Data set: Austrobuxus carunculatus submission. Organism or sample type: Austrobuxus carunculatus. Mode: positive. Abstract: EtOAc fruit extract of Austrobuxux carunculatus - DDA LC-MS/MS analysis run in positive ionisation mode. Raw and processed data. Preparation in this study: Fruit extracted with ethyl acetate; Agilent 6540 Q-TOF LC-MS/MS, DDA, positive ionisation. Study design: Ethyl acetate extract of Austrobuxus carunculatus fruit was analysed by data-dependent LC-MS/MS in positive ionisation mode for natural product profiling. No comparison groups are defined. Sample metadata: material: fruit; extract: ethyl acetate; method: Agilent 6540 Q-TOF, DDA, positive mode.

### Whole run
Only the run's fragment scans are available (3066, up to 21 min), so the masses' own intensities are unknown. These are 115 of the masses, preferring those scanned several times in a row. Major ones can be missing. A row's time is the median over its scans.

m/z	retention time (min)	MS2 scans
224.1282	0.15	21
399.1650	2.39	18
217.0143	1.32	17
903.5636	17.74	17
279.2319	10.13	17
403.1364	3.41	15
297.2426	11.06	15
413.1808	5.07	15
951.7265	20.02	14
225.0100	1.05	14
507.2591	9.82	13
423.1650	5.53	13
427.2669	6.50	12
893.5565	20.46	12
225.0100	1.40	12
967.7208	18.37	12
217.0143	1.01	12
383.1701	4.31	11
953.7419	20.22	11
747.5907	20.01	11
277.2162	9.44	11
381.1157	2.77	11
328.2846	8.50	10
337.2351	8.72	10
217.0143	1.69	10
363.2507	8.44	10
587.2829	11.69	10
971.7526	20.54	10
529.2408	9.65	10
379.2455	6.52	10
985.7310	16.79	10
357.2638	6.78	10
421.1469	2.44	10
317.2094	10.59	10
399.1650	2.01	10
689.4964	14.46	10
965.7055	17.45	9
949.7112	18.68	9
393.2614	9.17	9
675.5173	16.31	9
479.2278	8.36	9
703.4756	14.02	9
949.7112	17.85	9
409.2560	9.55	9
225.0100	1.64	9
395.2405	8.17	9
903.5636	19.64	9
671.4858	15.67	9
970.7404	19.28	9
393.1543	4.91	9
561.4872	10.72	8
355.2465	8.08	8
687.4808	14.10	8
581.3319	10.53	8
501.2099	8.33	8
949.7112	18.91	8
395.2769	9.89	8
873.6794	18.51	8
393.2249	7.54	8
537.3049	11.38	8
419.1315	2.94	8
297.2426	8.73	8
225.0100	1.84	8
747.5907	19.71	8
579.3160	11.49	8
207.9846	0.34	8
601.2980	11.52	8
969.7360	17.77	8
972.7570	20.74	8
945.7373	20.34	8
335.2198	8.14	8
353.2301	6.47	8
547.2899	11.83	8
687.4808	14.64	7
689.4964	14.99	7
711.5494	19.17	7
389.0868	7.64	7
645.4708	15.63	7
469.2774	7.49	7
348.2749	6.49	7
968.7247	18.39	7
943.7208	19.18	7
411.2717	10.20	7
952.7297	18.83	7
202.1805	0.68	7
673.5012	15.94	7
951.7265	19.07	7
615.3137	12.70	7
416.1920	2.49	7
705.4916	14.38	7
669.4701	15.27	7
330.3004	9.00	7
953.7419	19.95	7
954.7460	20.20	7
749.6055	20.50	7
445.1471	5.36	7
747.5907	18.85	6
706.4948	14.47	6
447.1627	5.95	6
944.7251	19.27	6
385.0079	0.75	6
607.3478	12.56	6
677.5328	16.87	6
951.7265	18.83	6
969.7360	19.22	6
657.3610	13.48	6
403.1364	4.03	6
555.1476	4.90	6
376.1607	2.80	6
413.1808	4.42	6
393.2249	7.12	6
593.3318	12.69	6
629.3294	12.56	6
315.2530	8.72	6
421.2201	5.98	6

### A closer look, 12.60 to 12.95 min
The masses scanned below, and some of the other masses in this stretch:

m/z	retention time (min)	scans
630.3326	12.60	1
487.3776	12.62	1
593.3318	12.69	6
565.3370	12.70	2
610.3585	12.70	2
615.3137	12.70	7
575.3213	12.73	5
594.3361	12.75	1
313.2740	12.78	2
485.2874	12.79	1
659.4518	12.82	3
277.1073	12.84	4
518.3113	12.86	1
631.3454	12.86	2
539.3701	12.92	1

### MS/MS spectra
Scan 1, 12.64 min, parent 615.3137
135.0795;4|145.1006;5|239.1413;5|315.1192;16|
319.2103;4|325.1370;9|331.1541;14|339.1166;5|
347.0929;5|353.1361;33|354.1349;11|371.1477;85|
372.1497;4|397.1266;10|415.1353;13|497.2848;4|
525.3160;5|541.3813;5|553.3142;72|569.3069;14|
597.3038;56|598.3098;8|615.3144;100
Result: Ion C32H48NaO10+, likely [M+Na]+ of C32H48O10; structure open. Estimated probability 0.95.
Annotated peaks:
135.0795: C9H11O+
145.1006: C11H13+
239.1413: C15H20NaO+
315.1192: C16H20NaO5+
319.2103: C16H31O6+
331.1541: C19H23O5+
353.1361: C19H22NaO5+
371.1477: C21H23O6+
397.1266: C20H22NaO7+
415.1353: C20H24NaO8+
525.3160: C30H46NaO6+ (loss of C2H2O4)
553.3142: C31H46NaO7+ (loss of CH2O3)
569.3069: C31H46NaO8+ (loss of CH2O2)
597.3038: C32H46NaO9+ (loss of H2O)
615.3144: C32H48NaO10+ precursor

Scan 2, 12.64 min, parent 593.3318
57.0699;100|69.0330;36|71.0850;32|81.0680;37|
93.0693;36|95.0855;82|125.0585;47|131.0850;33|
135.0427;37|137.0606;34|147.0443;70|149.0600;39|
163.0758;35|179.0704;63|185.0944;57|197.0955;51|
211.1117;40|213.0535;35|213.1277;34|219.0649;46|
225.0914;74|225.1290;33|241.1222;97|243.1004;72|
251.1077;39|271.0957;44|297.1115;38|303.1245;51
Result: Appears at about the same time as scan 1, and the two masses fit one molecule, C32H48O10, as [M+Na]+ there and [M+H]+ here. That would make the ion C32H49O10+.
Annotated peaks:
57.0699: C4H9+
69.0330: C4H5O+
71.0850: C5H11+
93.0693: C7H9+
95.0855: C7H11+
131.0850: C10H11+
147.0443: C9H7O2+
149.0600: C9H9O2+
163.0758: C10H11O2+
179.0704: C10H11O3+
197.0955: C14H13O+
211.1117: C15H15O+
213.0535: C13H9O3+
213.1277: C15H17O+
219.0649: C12H11O4+
225.0914: C15H13O2+
241.1222: C16H17O2+
243.1004: C15H15O3+
271.0957: C16H15O4+
297.1115: C18H17O4+

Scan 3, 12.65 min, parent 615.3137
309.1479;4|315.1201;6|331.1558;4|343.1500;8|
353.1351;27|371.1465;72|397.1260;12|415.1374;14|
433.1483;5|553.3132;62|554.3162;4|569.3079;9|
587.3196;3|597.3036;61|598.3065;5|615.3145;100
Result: Ion C32H48NaO10+, likely [M+Na]+ of C32H48O10; structure open. Estimated probability 0.97.
Annotated peaks:
309.1479: C20H21O3+
315.1201: C16H20NaO5+
343.1500: C18H24NaO5+
353.1351: C19H22NaO5+
371.1465: C19H24NaO6+
397.1260: C20H22NaO7+
415.1374: C20H24NaO8+
433.1483: C22H25O9+
553.3132: C31H46NaO7+ (loss of CH2O3)
569.3079: C31H46NaO8+ (loss of CH2O2)
587.3196: C31H48NaO9+ (loss of CO)
597.3036: C32H46NaO9+ (loss of H2O)
615.3145: C32H48NaO10+ precursor

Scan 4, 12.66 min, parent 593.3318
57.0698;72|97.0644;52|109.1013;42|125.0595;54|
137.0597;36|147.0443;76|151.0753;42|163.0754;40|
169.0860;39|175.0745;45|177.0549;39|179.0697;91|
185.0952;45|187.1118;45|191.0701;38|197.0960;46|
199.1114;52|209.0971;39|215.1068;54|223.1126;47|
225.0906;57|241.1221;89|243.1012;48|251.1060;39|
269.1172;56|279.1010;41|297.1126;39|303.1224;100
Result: Elutes with scan 1, and together they fit one molecule, C32H48O10, as [M+Na]+ there and [M+H]+ here. The ion is then C32H49O10+.
Annotated peaks:
57.0698: C4H9+
97.0644: C6H9O+
109.1013: C8H13+
125.0595: C7H9O2+
137.0597: C8H9O2+
147.0443: C9H7O2+
151.0753: C9H11O2+
163.0754: C10H11O2+
169.0860: C9H13O3+
175.0745: C11H11O2+
177.0549: C10H9O3+
179.0697: C10H11O3+
185.0952: C13H13O+
187.1118: C13H15O+
191.0701: C11H11O3+
197.0960: C14H13O+
199.1114: C14H15O+
215.1068: C14H15O2+
225.0906: C15H13O2+
241.1221: C16H17O2+
243.1012: C15H15O3+
251.1060: C17H15O2+
269.1172: C17H17O3+
279.1010: C18H15O3+
297.1126: C18H17O4+
303.1224: C17H19O5+

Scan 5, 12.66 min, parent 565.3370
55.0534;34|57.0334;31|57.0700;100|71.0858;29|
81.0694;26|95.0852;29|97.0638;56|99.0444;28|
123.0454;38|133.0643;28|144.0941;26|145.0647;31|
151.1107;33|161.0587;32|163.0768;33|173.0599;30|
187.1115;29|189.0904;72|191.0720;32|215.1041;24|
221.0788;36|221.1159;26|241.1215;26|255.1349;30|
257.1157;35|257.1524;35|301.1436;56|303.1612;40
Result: Best ion formula, uncertain: C31H49O9+. Estimated probability 0.79.
Annotated peaks:
55.0534: C4H7+
57.0334: C3H5O+
57.0700: C4H9+
71.0858: C5H11+
81.0694: C6H9+
95.0852: C7H11+
97.0638: C6H9O+
99.0444: C5H7O2+
133.0643: C9H9O+
144.0941: C11H12+•
145.0647: C10H9O+
151.1107: C10H15O+
161.0587: C10H9O2+
173.0599: C11H9O2+
187.1115: C13H15O+
189.0904: C12H13O2+
241.1215: C16H17O2+
257.1524: C17H21O2+
301.1436: C18H21O4+

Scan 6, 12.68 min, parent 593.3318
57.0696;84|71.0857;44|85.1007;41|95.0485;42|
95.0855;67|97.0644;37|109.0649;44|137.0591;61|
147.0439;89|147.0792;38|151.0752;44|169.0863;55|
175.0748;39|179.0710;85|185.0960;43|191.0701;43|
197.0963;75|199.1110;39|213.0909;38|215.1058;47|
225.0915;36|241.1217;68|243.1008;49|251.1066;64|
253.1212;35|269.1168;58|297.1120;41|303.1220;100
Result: Comes out with scan 1, and the two masses fit one molecule, C32H48O10, as [M+Na]+ there and [M+H]+ here. So this ion is probably C32H49O10+.
Annotated peaks:
57.0696: C4H9+
71.0857: C5H11+
85.1007: C6H13+
95.0485: C6H7O+
95.0855: C7H11+
97.0644: C6H9O+
109.0649: C7H9O+
137.0591: C8H9O2+
147.0439: C9H7O2+
151.0752: C9H11O2+
169.0863: C9H13O3+
175.0748: C11H11O2+
179.0710: C10H11O3+
185.0960: C13H13O+
191.0701: C11H11O3+
197.0963: C14H13O+
199.1110: C14H15O+
213.0909: C14H13O2+
215.1058: C14H15O2+
225.0915: C15H13O2+
241.1217: C16H17O2+
243.1008: C15H15O3+
251.1066: C17H15O2+
253.1212: C17H17O2+
269.1168: C17H17O3+
297.1120: C18H17O4+
303.1220: C17H19O5+

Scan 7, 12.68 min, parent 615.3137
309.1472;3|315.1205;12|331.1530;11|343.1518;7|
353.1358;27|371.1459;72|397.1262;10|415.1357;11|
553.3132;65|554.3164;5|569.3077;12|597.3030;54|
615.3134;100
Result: Ion C32H48NaO10+, likely [M+Na]+ of C32H48O10; structure open. Estimated probability 0.98.
Annotated peaks:
309.1472: C20H21O3+
315.1205: C16H20NaO5+
331.1530: C19H23O5+
343.1518: C18H24NaO5+
353.1358: C19H22NaO5+
371.1459: C19H24NaO6+
397.1262: C20H22NaO7+
415.1357: C20H24NaO8+
553.3132: C31H46NaO7+ (loss of CH2O3)
569.3077: C31H46NaO8+ (loss of CH2O2)
597.3030: C32H46NaO9+ (loss of H2O)
615.3134: C32H48NaO10+ precursor

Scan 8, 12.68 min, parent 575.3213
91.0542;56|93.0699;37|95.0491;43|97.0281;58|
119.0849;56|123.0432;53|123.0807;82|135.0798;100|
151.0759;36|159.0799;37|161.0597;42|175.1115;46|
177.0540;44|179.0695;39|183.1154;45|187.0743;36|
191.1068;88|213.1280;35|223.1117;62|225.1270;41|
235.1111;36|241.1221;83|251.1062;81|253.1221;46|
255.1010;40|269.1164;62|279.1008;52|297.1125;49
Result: Ion C32H47O9+, likely [M+H]+ of C32H46O9; structure open. Estimated probability 0.89. Class: Steroids and steroid derivatives.
Ranked candidates for C32H46O9 [M+H]+:
46% Cucurbitacin A, CC(=O)OC(C)(C)C=CC(=O)C(C)(O)C1C(O)CC2(C)C3CC=C4C(CC(O)C(=O)C4(C)C)C3(CO)C(=O)CC12C
11% 7beta-hydroxycucurbitacin B, CC(=O)OC(C)(C)C=CC(=O)C(C)(O)C1C(O)CC2(C)C3C(O)C=C4C(CC(O)C(=O)C4(C)C)C3(C)C(=O)CC12C
43% other
Annotated peaks:
91.0542: C7H7+
93.0699: C7H9+
95.0491: C6H7O+
97.0281: C5H5O2+
119.0849: C9H11+
123.0432: C7H7O2+
123.0807: C8H11O+
135.0798: C9H11O+
151.0759: C9H11O2+
159.0799: C11H11O+
161.0597: C10H9O2+
175.1115: C12H15O+
177.0540: C10H9O3+
179.0695: C10H11O3+
187.0743: C12H11O2+
191.1068: C12H15O2+
213.1280: C15H17O+
223.1117: C16H15O+
225.1270: C16H17O+
235.1111: C17H15O+
241.1221: C16H17O2+
251.1062: C17H15O2+
253.1221: C17H17O2+
255.1010: C16H15O3+
269.1164: C17H17O3+
279.1008: C18H15O3+
297.1125: C18H17O4+

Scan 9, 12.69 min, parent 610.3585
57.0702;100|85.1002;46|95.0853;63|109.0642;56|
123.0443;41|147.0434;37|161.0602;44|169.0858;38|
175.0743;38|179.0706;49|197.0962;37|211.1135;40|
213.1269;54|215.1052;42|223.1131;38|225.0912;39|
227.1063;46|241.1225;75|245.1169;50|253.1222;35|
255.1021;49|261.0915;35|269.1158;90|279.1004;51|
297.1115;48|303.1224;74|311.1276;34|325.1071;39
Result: Comes out with scan 1, and together they fit one molecule, C32H48O10, as [M+Na]+ there and [M+NH4]+ here. The ion is then C32H52NO10+.
Annotated peaks:
57.0702: C4H9+
85.1002: C6H13+
95.0853: C7H11+
109.0642: C7H9O+
123.0443: C7H7O2+
147.0434: C9H7O2+
161.0602: C10H9O2+
169.0858: C9H13O3+
175.0743: C11H11O2+
179.0706: C10H11O3+
197.0962: C14H13O+
213.1269: C15H17O+
225.0912: C15H13O2+
227.1063: C15H15O2+
241.1225: C16H17O2+
245.1169: C15H17O3+
253.1222: C17H17O2+
255.1021: C16H15O3+
261.0915: C18H13O2+
269.1158: C17H17O3+
279.1004: C18H15O3+
297.1115: C18H17O4+
303.1224: C17H19O5+
311.1276: C19H19O4+
325.1071: C19H17O5+

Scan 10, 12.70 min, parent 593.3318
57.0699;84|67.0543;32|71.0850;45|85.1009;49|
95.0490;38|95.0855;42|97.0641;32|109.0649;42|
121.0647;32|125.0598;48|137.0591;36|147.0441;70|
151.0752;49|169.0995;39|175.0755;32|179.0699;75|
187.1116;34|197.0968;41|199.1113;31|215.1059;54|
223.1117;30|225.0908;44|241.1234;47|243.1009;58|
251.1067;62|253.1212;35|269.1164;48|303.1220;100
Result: Appears at about the same time as scan 1, and together they fit one molecule, C32H48O10, as [M+Na]+ there and [M+H]+ here. That would make the ion C32H49O10+.
Annotated peaks:
57.0699: C4H9+
67.0543: C5H7+
71.0850: C5H11+
85.1009: C6H13+
95.0490: C6H7O+
95.0855: C7H11+
97.0641: C6H9O+
109.0649: C7H9O+
121.0647: C8H9O+
125.0598: C7H9O2+
137.0591: C8H9O2+
147.0441: C9H7O2+
151.0752: C9H11O2+
175.0755: C11H11O2+
179.0699: C10H11O3+
187.1116: C13H15O+
197.0968: C14H13O+
199.1113: C14H15O+
215.1059: C14H15O2+
223.1117: C16H15O+
225.0908: C15H13O2+
243.1009: C15H15O3+
251.1067: C17H15O2+
253.1212: C17H17O2+
269.1164: C17H17O3+
303.1220: C17H19O5+

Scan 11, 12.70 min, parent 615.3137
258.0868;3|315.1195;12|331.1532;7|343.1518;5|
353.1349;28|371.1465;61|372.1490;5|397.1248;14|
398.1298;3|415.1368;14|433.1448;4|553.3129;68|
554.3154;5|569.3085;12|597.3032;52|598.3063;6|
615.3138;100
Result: Ion C32H48NaO10+, likely [M+Na]+ of C32H48O10; structure open. Estimated probability 0.97.
Annotated peaks:
315.1195: C16H20NaO5+
331.1532: C19H23O5+
343.1518: C18H24NaO5+
353.1349: C19H22NaO5+
371.1465: C19H24NaO6+
397.1248: C20H22NaO7+
415.1368: C20H24NaO8+
433.1448: C20H26NaO9+
553.3129: C31H46NaO7+ (loss of CH2O3)
569.3085: C31H46NaO8+ (loss of CH2O2)
597.3032: C32H46NaO9+ (loss of H2O)
615.3138: C32H48NaO10+ precursor

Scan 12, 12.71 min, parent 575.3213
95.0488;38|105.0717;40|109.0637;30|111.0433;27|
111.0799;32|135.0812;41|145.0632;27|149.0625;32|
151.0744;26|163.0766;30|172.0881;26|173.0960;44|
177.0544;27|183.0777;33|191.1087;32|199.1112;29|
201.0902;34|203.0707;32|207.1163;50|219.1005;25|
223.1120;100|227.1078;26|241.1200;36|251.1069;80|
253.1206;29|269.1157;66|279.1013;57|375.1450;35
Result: Ion formula C32H47O9+; adduct and structure open. Another ion of the same compound would help confirm this. Estimated probability 0.95.
Annotated peaks:
95.0488: C6H7O+
109.0637: C7H9O+
111.0433: C6H7O2+
111.0799: C7H11O+
135.0812: C9H11O+
151.0744: C9H11O2+
172.0881: C12H12O+•
173.0960: C12H13O+
177.0544: C10H9O3+
199.1112: C14H15O+
201.0902: C13H13O2+
203.0707: C12H11O3+
207.1163: C16H15+
219.1005: C13H15O3+
223.1120: C16H15O+
251.1069: C17H15O2+
279.1013: C18H15O3+

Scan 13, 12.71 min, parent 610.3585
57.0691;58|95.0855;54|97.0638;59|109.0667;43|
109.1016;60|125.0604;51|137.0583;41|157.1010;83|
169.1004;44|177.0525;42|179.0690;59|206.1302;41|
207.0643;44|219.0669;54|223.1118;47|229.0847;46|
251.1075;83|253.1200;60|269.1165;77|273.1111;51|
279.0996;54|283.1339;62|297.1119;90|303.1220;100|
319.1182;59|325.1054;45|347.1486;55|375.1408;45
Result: Comes out with scan 1, and the two masses fit one molecule, C32H48O10, as [M+Na]+ there and [M+NH4]+ here. That would make the ion C32H52NO10+.
Annotated peaks:
57.0691: C4H9+
95.0855: C7H11+
97.0638: C6H9O+
109.1016: C8H13+
125.0604: C7H9O2+
157.1010: C12H13+
169.1004: C13H13+
206.1302: C13H18O2+•
207.0643: C11H11O4+
219.0669: C15H9NO+•
223.1118: C16H15O+
229.0847: C14H13O3+
269.1165: C17H17O3+
273.1111: C16H17O4+
297.1119: C18H17O4+
303.1220: C17H19O5+
319.1182: C17H19O6+
325.1054: C19H17O5+
347.1486: C19H23O6+

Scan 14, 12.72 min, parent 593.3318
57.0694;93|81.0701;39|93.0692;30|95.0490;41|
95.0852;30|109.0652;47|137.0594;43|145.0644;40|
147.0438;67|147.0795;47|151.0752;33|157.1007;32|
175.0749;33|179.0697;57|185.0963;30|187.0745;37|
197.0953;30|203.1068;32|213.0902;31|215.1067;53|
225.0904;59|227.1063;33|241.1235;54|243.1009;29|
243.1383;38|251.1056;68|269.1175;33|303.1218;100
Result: Appears at about the same time as scan 1, and together they fit one molecule, C32H48O10, as [M+Na]+ there and [M+H]+ here. So this ion is probably C32H49O10+.
Annotated peaks:
57.0694: C4H9+
81.0701: C6H9+
93.0692: C7H9+
95.0490: C6H7O+
95.0852: C7H11+
109.0652: C7H9O+
137.0594: C8H9O2+
145.0644: C10H9O+
147.0438: C9H7O2+
147.0795: C10H11O+
151.0752: C9H11O2+
157.1007: C12H13+
175.0749: C11H11O2+
179.0697: C10H11O3+
185.0963: C13H13O+
187.0745: C12H11O2+
197.0953: C14H13O+
203.1068: C13H15O2+
213.0902: C14H13O2+
215.1067: C14H15O2+
225.0904: C15H13O2+
227.1063: C15H15O2+
243.1009: C15H15O3+
243.1383: C16H19O2+
251.1056: C17H15O2+
269.1175: C17H17O3+
303.1218: C17H19O5+

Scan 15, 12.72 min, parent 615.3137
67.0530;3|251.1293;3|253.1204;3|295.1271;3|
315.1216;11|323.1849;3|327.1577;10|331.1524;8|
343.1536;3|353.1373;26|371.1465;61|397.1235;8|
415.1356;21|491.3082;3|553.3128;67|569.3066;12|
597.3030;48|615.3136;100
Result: Ion C32H48NaO10+, likely [M+Na]+ of C32H48O10; structure open. Estimated probability 0.96.
Annotated peaks:
253.1204: C15H18NaO2+
315.1216: C18H19O5+
323.1849: C18H27O5+
327.1577: C20H23O4+
343.1536: C20H23O5+
371.1465: C19H24NaO6+
415.1356: C20H24NaO8+
553.3128: C31H46NaO7+ (loss of CH2O3)
569.3066: C31H46NaO8+ (loss of CH2O2)
597.3030: C32H46NaO9+ (loss of H2O)
615.3136: C32H48NaO10+ precursor

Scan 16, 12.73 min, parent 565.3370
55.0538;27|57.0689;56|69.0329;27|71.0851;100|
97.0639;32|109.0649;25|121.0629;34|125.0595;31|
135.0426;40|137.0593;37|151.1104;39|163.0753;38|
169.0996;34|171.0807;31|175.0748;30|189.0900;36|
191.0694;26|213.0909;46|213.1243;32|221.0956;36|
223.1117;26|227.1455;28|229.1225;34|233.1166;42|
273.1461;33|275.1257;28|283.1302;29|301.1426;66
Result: Best ion formula, uncertain: C31H49O9+. Estimated probability 0.60.
Annotated peaks:
55.0538: C4H7+
57.0689: C4H9+
69.0329: C4H5O+
71.0851: C5H11+
97.0639: C6H9O+
109.0649: C7H9O+
125.0595: C7H9O2+
137.0593: C8H9O2+
163.0753: C10H11O2+
171.0807: C12H11O+
175.0748: C11H11O2+
189.0900: C12H13O2+
191.0694: C11H11O3+
213.0909: C14H13O2+
221.0956: C16H13O+
223.1117: C16H15O+
229.1225: C15H17O2+
233.1166: C14H17O3+
301.1426: C18H21O4+

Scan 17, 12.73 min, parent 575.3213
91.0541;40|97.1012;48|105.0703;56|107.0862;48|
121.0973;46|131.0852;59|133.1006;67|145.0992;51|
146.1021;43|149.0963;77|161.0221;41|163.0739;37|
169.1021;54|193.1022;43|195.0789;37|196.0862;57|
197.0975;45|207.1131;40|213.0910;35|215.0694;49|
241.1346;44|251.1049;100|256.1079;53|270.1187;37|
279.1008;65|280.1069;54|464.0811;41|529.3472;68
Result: Best ion formula, uncertain: C32H47O9+. This scan alone may not settle the call.

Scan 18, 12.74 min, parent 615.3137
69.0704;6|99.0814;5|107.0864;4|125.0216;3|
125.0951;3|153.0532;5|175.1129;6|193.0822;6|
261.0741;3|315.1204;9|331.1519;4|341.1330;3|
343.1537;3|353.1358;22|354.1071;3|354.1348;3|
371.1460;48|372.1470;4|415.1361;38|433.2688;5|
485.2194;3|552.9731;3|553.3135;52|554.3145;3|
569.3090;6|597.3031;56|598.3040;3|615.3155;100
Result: Ion C32H48NaO10+, likely [M+Na]+ of C32H48O10; structure open. Estimated probability 0.94.
Annotated peaks:
69.0704: C5H9+
107.0864: C8H11+
125.0216: C4H6NaO3+
125.0951: C8H13O+
315.1204: C16H20NaO5+
331.1519: C17H24NaO5+
343.1537: C20H23O5+
353.1358: C19H22NaO5+
371.1460: C19H24NaO6+
415.1361: C20H24NaO8+
553.3135: C31H46NaO7+ (loss of CH2O3)
569.3090: C31H46NaO8+ (loss of CH2O2)
597.3031: C32H46NaO9+ (loss of H2O)
615.3155: C32H48NaO10+ precursor

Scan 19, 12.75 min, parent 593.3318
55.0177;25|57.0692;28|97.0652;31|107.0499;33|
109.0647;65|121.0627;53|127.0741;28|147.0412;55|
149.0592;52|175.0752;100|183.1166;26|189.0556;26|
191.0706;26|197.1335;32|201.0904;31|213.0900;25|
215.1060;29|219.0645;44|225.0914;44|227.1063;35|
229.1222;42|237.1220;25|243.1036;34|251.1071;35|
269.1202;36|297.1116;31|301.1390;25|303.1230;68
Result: Appears at about the same time as scan 1, and the two masses fit one molecule, C32H48O10, as [M+Na]+ there and [M+H]+ here. That would make the ion C32H49O10+.
Annotated peaks:
55.0177: C3H3O+
57.0692: C4H9+
97.0652: C6H9O+
107.0499: C7H7O+
109.0647: C7H9O+
149.0592: C9H9O2+
175.0752: C11H11O2+
183.1166: C14H15+
191.0706: C11H11O3+
201.0904: C13H13O2+
213.0900: C14H13O2+
215.1060: C14H15O2+
219.0645: C12H11O4+
225.0914: C15H13O2+
227.1063: C15H15O2+
229.1222: C15H17O2+
251.1071: C17H15O2+
297.1116: C18H17O4+
303.1230: C17H19O5+

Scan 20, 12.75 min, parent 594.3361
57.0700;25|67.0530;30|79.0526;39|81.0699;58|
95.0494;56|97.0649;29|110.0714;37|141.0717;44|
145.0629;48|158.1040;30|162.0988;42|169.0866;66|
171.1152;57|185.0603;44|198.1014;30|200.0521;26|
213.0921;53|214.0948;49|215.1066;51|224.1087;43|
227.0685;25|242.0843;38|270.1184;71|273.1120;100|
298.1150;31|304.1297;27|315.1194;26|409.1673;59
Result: Ion formula C32H49O10+; adduct and structure open. The selected precursor is its M+1 isotope peak.

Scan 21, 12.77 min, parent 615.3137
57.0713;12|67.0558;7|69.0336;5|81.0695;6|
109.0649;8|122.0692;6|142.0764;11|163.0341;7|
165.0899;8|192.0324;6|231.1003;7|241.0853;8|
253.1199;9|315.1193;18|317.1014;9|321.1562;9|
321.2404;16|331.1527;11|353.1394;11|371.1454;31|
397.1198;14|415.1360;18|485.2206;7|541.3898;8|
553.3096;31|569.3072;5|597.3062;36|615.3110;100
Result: Best ion formula, uncertain: C32H48NaO10+.

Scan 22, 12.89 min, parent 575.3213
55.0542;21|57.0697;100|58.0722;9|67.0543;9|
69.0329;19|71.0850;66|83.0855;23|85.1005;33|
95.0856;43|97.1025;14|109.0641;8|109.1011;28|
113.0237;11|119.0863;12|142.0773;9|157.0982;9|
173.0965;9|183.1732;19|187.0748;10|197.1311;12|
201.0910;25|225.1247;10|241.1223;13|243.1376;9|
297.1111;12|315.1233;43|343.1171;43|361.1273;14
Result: Ion C32H47O9+, likely [M+H]+ of C32H46O9; structure open. Estimated probability 0.75.
Annotated peaks:
55.0542: C4H7+
57.0697: C4H9+
67.0543: C5H7+
69.0329: C4H5O+
71.0850: C5H11+
83.0855: C6H11+
85.1005: C6H13+
95.0856: C7H11+
109.0641: C7H9O+
109.1011: C8H13+
113.0237: C5H5O3+
119.0863: C9H11+
173.0965: C12H13O+
183.1732: C12H23O+
187.0748: C12H11O2+
201.0910: C13H13O2+
241.1223: C16H17O2+
243.1376: C16H19O2+
297.1111: C18H17O4+
315.1233: C18H19O5+
343.1171: C19H19O6+
361.1273: C19H21O7+

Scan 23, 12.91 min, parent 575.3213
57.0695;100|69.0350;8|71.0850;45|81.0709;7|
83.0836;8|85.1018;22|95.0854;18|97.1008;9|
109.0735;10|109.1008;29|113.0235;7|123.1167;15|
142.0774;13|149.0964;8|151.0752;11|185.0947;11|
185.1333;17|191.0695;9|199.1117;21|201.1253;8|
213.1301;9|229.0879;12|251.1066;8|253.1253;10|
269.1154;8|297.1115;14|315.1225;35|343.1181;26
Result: Best ion formula, uncertain: C32H47O9+. Estimated probability 0.84.
Annotated peaks:
57.0695: C4H9+
71.0850: C5H11+
85.1018: C6H13+
95.0854: C7H11+
97.1008: C7H13+
109.1008: C8H13+
113.0235: C5H5O3+
123.1167: C9H15+
142.0774: C11H10+•
149.0964: C10H13O+
151.0752: C9H11O2+
191.0695: C11H11O3+
199.1117: C14H15O+
251.1066: C17H15O2+
297.1115: C18H17O4+
315.1225: C18H19O5+
343.1181: C19H19O6+

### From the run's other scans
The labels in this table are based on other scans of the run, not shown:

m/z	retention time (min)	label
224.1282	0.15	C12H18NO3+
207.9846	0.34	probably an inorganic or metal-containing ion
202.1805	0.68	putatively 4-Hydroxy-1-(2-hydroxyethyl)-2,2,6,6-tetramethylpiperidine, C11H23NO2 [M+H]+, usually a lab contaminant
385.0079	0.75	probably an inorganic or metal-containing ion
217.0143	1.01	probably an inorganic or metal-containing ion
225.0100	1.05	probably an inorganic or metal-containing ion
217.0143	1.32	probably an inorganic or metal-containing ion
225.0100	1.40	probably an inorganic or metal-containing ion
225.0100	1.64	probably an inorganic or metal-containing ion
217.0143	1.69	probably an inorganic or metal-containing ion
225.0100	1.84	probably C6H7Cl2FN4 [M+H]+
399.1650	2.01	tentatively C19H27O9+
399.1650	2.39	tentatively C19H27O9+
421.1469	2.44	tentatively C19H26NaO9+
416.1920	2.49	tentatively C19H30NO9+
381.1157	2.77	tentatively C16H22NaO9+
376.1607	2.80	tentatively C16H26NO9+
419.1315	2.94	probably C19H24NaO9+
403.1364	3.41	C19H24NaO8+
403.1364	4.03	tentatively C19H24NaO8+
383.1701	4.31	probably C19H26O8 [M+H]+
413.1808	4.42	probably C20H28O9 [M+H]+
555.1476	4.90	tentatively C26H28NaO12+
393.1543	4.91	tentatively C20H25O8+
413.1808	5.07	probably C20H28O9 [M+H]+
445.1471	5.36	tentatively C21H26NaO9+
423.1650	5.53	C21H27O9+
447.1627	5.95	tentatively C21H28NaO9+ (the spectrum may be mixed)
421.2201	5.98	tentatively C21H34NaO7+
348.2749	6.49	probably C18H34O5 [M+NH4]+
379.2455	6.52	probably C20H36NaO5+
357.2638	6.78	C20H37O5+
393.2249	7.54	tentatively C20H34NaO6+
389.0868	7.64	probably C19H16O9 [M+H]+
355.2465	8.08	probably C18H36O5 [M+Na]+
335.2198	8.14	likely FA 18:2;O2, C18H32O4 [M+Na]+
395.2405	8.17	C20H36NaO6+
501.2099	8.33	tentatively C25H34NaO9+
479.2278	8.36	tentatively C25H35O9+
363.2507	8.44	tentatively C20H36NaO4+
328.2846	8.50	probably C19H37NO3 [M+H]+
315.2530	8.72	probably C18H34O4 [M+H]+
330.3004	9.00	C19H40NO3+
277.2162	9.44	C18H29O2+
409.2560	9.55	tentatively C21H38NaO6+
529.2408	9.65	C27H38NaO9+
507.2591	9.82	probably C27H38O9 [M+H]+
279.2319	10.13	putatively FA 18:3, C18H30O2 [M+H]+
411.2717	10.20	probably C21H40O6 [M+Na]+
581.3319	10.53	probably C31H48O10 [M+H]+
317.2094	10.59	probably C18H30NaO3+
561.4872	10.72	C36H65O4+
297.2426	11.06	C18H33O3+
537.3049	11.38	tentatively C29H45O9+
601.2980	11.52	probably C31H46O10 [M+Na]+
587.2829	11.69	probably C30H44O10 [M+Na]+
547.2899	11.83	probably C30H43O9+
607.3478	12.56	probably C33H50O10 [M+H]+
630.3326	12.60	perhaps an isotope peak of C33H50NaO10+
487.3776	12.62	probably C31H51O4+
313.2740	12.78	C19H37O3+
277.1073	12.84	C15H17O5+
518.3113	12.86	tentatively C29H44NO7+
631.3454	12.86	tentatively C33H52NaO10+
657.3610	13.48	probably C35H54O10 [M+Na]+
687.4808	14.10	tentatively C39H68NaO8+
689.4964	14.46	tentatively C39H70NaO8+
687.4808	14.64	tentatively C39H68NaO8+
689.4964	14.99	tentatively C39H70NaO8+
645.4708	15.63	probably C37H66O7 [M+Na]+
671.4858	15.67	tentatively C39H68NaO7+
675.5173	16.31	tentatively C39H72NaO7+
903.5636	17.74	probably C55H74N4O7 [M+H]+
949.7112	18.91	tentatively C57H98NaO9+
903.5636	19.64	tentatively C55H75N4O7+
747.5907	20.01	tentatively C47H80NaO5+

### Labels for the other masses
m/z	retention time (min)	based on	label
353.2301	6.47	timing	probably [M+Na]+ of the molecule that gives 348.2749 (C18H34O5)
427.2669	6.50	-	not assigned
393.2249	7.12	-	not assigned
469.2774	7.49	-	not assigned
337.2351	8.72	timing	probably [M+Na]+ of the molecule that gives 315.2530 (C18H34O4)
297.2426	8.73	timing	probably [M+H-H2O]+ of the molecule that gives 315.2530 (C18H34O4)
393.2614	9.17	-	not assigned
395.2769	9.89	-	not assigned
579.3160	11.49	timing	probably [M+H]+ of the molecule that gives 601.2980 (C31H46O10)
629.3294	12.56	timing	probably [M+Na]+ of the molecule that gives 607.3478 (C33H50O10)
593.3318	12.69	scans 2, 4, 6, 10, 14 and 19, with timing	probably [M+H]+ of the molecule that gives 615.3137 (C32H48O10)
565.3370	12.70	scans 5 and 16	tentatively C31H49O9+
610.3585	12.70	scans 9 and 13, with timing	probably [M+NH4]+ of the molecule that gives 615.3137 (C32H48O10)
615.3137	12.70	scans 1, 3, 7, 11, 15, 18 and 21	probably C32H48O10 [M+Na]+
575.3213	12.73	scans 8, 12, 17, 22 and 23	probably C32H46O9 [M+H]+
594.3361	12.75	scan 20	perhaps an isotope peak of C32H49O10+
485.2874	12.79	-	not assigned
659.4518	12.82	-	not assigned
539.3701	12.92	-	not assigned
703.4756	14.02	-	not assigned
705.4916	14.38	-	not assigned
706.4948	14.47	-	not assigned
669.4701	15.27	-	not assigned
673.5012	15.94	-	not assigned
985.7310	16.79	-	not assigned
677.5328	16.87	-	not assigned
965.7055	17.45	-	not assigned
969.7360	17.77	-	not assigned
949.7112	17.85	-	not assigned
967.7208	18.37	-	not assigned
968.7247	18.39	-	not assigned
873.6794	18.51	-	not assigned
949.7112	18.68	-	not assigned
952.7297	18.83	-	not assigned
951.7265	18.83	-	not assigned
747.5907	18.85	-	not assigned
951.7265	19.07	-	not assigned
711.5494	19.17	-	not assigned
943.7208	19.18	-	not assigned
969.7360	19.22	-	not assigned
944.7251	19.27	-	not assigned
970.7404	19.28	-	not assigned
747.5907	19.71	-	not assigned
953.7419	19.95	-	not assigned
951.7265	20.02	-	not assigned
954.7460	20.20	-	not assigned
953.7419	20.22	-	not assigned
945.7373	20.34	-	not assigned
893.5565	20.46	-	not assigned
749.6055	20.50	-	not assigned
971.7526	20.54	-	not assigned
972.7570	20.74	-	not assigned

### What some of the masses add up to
- At 6.49 min, 2 masses probably come from one molecule, C18H34O5: 348.2749 [M+NH4]+ and 353.2301 [M+Na]+.
- At 8.72 min, 3 masses probably come from one molecule, C18H34O4: 315.2530 [M+H]+, 337.2351 [M+Na]+ and 297.2426 [M+H-H2O]+.
- At 11.52 min, 2 masses probably come from one molecule, C31H46O10: 601.2980 [M+Na]+ and 579.3160 [M+H]+.
- At 12.56 min, 2 masses probably come from one molecule, C33H50O10: 607.3478 [M+H]+ and 629.3294 [M+Na]+.
- At 12.70 min, 3 masses probably come from one molecule, C32H48O10: 615.3137 [M+Na]+, 593.3318 [M+H]+ and 610.3585 [M+NH4]+.